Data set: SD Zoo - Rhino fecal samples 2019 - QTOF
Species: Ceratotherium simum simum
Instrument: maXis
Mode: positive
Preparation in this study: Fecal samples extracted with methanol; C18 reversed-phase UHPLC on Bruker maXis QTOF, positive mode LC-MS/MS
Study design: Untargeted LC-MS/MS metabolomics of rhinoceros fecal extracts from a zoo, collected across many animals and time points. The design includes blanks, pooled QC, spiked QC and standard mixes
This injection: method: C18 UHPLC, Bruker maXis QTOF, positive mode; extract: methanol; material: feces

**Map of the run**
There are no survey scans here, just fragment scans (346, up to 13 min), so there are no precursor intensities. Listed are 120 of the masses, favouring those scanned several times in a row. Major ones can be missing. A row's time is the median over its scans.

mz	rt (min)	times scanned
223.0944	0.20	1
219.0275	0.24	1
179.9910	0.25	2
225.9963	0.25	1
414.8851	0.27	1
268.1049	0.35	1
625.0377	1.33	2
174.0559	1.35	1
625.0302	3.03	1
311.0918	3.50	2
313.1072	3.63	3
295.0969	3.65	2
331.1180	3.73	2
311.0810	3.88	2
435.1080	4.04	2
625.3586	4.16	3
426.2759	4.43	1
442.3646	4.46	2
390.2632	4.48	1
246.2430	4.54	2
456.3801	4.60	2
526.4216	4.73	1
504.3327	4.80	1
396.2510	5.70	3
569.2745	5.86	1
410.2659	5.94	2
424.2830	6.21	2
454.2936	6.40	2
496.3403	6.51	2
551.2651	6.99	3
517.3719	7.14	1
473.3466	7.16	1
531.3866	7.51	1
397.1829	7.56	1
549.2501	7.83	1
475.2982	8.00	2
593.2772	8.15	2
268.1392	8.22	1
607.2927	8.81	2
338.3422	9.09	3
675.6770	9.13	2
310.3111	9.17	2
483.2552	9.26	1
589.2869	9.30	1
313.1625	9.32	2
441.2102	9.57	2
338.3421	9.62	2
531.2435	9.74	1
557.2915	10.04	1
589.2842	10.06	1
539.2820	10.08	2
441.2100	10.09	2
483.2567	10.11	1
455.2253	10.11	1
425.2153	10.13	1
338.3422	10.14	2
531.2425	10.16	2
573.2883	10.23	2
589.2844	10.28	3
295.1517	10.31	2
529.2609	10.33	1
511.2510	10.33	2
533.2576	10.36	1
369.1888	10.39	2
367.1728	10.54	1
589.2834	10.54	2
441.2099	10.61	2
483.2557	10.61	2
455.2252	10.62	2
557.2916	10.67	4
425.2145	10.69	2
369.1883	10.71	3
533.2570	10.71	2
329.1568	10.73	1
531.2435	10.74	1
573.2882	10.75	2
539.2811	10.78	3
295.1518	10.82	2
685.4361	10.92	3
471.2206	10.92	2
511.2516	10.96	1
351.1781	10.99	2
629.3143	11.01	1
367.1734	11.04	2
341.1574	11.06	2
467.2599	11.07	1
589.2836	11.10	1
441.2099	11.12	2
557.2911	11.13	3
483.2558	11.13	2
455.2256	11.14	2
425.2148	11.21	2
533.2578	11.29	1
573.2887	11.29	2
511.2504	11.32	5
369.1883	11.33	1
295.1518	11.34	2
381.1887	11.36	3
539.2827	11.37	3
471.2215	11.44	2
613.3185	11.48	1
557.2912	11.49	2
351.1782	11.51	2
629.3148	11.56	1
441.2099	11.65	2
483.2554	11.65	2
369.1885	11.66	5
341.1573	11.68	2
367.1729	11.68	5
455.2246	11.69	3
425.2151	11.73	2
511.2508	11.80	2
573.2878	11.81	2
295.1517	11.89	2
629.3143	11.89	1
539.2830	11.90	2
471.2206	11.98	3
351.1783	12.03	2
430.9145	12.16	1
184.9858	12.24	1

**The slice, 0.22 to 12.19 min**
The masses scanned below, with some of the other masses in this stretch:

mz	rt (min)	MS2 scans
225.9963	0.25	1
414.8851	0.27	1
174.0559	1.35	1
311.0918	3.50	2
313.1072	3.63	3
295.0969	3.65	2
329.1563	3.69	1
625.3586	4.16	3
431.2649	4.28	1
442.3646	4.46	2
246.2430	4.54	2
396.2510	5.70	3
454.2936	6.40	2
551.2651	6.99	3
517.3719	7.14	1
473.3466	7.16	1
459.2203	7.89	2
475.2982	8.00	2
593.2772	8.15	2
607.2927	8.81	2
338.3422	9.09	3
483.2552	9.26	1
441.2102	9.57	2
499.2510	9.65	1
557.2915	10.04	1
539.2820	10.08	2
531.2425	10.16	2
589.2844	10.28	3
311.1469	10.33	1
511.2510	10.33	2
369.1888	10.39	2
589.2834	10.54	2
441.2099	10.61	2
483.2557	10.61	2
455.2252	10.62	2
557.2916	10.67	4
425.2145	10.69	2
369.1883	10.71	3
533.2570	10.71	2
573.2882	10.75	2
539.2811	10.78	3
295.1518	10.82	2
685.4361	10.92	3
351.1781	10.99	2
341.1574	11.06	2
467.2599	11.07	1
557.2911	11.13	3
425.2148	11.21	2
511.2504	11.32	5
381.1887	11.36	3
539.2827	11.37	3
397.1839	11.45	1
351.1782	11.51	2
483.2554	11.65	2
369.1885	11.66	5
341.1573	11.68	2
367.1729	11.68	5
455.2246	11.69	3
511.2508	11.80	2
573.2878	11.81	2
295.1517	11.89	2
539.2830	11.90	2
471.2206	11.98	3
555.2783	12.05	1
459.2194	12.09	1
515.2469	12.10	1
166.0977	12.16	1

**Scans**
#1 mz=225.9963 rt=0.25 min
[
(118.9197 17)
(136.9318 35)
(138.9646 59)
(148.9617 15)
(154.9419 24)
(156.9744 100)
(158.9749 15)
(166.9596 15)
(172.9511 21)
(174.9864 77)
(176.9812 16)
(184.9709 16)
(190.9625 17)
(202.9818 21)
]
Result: Likely inorganic or metal-containing ion. (p = 0.80)

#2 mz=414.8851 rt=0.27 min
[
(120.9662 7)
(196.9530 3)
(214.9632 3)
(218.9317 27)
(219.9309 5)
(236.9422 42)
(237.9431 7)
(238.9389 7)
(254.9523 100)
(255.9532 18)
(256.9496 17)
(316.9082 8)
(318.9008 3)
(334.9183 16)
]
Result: Likely inorganic or metal-containing ion. (p = 0.80)

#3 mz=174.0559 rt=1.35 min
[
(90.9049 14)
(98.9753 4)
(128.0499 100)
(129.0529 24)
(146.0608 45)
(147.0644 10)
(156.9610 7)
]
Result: Tentatively 2-quinolinecarboxylic acid, O=C(O)c1ccc2ccccc2n1 (C10H7NO2, [M+H]+). (p = 0.64).
Fragment ions: 146.0608: C9H8NO+ | 128.0499: C9H6N+
Possible structures for C10H7NO2 [M+H]+ (probability): 2-quinolinecarboxylic acid, O=C(O)c1ccc2ccccc2n1 0.64 | not listed 0.36

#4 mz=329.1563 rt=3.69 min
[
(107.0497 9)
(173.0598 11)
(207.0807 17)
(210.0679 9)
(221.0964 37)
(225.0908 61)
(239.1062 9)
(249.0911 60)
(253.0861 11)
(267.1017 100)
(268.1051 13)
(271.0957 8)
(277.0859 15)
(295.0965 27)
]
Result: Likely metal adduct ion. (p = 0.61)

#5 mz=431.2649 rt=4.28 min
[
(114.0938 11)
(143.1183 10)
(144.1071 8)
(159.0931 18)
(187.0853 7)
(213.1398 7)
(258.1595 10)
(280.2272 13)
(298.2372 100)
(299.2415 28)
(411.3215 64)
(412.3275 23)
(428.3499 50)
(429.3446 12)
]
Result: Ion formula C23H35N4O4+; adduct and structure open. This scan alone may not settle the call.

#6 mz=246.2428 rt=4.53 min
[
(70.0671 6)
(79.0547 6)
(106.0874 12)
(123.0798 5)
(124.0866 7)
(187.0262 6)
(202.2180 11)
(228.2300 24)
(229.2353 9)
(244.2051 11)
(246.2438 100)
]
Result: Ion formula C14H32NO2+; adduct and structure open.

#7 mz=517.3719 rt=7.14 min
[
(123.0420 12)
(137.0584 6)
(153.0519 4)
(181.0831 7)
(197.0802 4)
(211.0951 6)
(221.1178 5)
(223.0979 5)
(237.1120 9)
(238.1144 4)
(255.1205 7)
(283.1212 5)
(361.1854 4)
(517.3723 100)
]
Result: No formula scored well. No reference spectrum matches.

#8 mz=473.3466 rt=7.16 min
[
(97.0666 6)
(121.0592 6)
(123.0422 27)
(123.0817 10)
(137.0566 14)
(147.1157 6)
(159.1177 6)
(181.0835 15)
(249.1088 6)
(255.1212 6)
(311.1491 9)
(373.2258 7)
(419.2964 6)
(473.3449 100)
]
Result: By mass alone: 159.1177 C12H15+, 123.0817 C8H11O+. No formula scored well. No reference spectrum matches.

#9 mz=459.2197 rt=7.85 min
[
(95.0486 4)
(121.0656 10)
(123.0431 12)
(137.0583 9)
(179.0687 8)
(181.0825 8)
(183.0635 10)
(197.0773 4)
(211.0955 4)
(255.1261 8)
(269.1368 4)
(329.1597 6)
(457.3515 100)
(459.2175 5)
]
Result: Likely magnesium adduct ion: MgC16H38N3O8Cl+. This scan alone may not settle the call. (p = 0.83)

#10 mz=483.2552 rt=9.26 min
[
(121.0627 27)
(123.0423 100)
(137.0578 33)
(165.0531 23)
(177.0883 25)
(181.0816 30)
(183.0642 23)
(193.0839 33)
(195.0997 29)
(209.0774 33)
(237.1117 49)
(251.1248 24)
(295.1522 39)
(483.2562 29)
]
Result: Tentative composition C23H40NaO9+. This scan alone may not settle the call. (p = 0.67).
Fragment ions: 483.2562: precursor | 251.1248: C12H20NaO4+

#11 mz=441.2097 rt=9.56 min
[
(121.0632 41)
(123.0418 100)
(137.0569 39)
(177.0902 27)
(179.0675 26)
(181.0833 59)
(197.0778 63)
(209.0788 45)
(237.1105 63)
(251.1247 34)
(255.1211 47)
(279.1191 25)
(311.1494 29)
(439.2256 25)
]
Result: C20H34NaO9+; most likely C20H34O9 as [M+Na]+. No structure assigned. This scan alone may not settle the call. (p = 0.81).
Fragment ions: 311.1494: C16H23O6+ | 279.1191: C13H20NaO5+ | 251.1247: C12H20NaO4+

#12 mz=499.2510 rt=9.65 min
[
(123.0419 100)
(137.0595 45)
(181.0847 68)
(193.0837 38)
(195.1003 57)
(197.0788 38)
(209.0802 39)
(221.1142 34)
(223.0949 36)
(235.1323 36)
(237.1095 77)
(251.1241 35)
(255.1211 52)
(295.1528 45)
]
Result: Candidate ion formulas, none certain: C23H40NaO10+, score 0.13. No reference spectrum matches.

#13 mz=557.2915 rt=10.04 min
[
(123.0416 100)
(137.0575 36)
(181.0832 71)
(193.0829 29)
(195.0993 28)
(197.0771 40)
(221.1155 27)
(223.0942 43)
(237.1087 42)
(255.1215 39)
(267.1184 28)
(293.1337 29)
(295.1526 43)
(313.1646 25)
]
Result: Candidate ion formulas, none certain: C26H46NaO11+, score 0.10. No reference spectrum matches.

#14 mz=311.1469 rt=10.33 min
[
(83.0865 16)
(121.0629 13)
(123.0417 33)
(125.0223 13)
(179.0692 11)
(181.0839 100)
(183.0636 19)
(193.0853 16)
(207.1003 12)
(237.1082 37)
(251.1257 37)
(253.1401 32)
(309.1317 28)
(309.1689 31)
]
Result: Tentative composition C14H24NaO6+. The call may need more than this one scan. (p = 0.53).
Fragment ions: 253.1401: C12H22NaO4+ | 251.1257: C12H20NaO4+ | 83.0865: C6H11+

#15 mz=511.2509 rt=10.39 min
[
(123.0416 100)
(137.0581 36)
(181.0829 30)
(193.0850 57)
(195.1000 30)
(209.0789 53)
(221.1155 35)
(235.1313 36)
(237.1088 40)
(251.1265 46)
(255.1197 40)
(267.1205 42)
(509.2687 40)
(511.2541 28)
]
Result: Tentative composition C22H35N6O8+. The call may need more than this one scan. (p = 0.63).
Fragment ions: 511.2541: precursor | 221.1155: C9H13N6O+
Possible structures for C22H34N6O8 [M+H]+ (probability): CC(NC(=O)C1CCCN1C(=O)CNC(=O)C1CC(O)CN1C(=O)C1CCCN1C(=O)CN)C(=O)O 0.39 | not listed 0.61

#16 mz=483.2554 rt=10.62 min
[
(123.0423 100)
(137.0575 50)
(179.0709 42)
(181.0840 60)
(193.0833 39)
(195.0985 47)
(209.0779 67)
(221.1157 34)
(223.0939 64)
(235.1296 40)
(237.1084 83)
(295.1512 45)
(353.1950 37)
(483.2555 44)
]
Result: Candidate ion formulas, none certain: C23H40NaO9+, score 0.10. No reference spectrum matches.

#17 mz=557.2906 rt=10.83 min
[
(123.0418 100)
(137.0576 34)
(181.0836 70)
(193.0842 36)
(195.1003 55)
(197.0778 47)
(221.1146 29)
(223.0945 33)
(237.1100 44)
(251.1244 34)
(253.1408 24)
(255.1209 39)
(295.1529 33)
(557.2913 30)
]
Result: Candidate ion formulas, none certain: C26H46NaO11+, score 0.10. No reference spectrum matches.

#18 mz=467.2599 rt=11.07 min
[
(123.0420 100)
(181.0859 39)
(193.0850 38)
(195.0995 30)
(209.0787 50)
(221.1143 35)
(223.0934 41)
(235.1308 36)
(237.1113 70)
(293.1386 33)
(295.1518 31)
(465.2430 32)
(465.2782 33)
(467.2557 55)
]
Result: No formula scored well. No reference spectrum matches.

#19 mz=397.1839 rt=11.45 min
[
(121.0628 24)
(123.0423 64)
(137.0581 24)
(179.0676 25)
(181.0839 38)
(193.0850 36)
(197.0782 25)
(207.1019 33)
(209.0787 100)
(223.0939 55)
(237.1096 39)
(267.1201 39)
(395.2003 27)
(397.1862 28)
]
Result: C18H30NaO8+; most likely C18H30O8 as [M+Na]+. No structure assigned. This scan alone may not settle the call. (p = 0.84).
Fragment ions: 397.1862: precursor | 207.1019: C12H15O3+

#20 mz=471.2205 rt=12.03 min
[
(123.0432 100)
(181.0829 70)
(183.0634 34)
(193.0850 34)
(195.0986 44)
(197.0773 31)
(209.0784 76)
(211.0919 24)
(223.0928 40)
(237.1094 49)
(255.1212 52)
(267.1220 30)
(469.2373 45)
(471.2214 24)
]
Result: Tentative composition C21H36NaO10+. Another ion of the same compound would help confirm this. (p = 0.54)

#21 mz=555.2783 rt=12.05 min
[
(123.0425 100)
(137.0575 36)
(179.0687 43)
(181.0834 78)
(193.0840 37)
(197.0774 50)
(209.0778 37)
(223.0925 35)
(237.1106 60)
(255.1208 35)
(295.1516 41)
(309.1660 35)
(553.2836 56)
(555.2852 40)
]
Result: Candidate ion formulas, none certain: C26H44NaO11+, score 0.11. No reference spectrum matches.

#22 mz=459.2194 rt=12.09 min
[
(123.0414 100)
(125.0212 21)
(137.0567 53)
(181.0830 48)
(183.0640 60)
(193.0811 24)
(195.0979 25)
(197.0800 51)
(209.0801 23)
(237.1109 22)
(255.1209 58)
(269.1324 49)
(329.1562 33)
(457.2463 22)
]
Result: Tentative composition C20H36NaO10+. Another ion of the same compound would help confirm this. (p = 0.64).
Fragment ions: 329.1562: C14H26NaO7+ | 125.0212: C4H6NaO3+

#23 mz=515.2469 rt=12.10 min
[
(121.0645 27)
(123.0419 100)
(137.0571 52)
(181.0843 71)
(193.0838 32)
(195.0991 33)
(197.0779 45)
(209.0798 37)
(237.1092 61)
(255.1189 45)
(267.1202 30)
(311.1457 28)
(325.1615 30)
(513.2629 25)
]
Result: Tentative composition C21H35N6O9+. The call may need more than this one scan. (p = 0.63)

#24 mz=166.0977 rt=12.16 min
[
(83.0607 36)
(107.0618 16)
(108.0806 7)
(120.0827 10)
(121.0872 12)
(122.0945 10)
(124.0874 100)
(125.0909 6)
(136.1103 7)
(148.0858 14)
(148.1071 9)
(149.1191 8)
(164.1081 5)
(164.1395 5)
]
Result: C8H12N3O+; most likely C8H11N3O as [M+H]+. No structure assigned. (p = 0.92). Class: Organonitrogen compounds. This scan alone may not settle the call.
Fragment ions: 148.0858: C8H10N3+ | 124.0874: C6H10N3+ | 108.0806: C7H10N+ | 83.0607: C4H7N2+
Possible structures for C8H11N3O [M+H]+ (probability): N-(2,5-dimethylpyrimidin-4-yl)acetamide, CC(=O)Nc1nc(C)ncc1C (in silico) 0.08 | N-(4,6-dimethylpyrimidin-2-yl)acetamide, CC(=O)Nc1nc(C)cc(C)n1 0.03 | not listed 0.89

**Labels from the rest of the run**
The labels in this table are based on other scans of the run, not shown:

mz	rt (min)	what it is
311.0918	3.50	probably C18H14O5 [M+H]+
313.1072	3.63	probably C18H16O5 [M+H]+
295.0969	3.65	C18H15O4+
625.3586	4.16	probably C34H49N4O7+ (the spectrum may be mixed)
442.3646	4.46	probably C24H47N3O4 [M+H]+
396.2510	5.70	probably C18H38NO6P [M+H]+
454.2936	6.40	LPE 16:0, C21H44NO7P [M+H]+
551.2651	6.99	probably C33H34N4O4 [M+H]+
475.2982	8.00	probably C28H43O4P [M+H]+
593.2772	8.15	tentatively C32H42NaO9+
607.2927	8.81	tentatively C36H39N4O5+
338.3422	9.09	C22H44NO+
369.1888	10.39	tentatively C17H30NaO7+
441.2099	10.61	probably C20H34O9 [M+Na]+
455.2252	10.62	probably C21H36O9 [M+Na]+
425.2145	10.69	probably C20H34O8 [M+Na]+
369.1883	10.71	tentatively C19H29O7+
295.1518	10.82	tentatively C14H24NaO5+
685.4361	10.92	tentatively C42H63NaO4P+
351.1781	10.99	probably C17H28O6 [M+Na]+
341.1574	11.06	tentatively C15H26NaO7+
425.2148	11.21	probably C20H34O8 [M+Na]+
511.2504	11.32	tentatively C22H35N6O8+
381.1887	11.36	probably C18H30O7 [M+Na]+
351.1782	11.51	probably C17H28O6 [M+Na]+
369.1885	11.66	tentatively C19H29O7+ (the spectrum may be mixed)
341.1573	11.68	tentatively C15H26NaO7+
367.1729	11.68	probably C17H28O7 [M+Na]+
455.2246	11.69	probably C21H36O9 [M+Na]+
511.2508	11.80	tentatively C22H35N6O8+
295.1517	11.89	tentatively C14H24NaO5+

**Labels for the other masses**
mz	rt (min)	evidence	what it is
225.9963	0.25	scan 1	probably an inorganic or metal-containing ion
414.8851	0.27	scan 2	probably an inorganic or metal-containing ion
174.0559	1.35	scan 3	tentatively 2-quinolinecarboxylic acid, C10H7NO2 [M+H]+
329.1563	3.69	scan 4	probably a metal adduct ion
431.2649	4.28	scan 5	probably C23H35N4O4+
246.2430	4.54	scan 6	probably C14H32NO2+
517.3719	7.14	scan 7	not assigned
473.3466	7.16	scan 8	not assigned
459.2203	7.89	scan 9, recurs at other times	probably a magnesium adduct ion (perhaps background, or a peak's tail)
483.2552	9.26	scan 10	tentatively C23H40NaO9+
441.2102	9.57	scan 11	probably C20H34O9 [M+Na]+
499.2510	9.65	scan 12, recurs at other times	not assigned (perhaps background, or a peak's tail)
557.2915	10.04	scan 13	not assigned
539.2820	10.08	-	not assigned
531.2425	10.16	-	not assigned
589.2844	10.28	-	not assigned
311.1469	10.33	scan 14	tentatively C14H24NaO6+
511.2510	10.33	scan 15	tentatively C22H35N6O8+
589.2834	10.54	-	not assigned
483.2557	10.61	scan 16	not assigned
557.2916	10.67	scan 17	not assigned
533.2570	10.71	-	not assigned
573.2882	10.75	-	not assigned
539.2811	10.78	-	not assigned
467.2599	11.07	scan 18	not assigned
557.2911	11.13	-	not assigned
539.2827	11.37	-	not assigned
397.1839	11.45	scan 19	probably C18H30O8 [M+Na]+
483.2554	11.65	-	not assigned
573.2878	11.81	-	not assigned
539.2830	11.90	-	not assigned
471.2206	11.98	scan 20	tentatively C21H36NaO10+
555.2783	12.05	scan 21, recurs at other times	not assigned (perhaps background, or a peak's tail)
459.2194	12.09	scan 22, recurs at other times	tentatively C20H36NaO10+ (perhaps background, or a peak's tail)
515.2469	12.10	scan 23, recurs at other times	tentatively C21H35N6O9+ (perhaps background, or a peak's tail)
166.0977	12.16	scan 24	probably C8H11N3O [M+H]+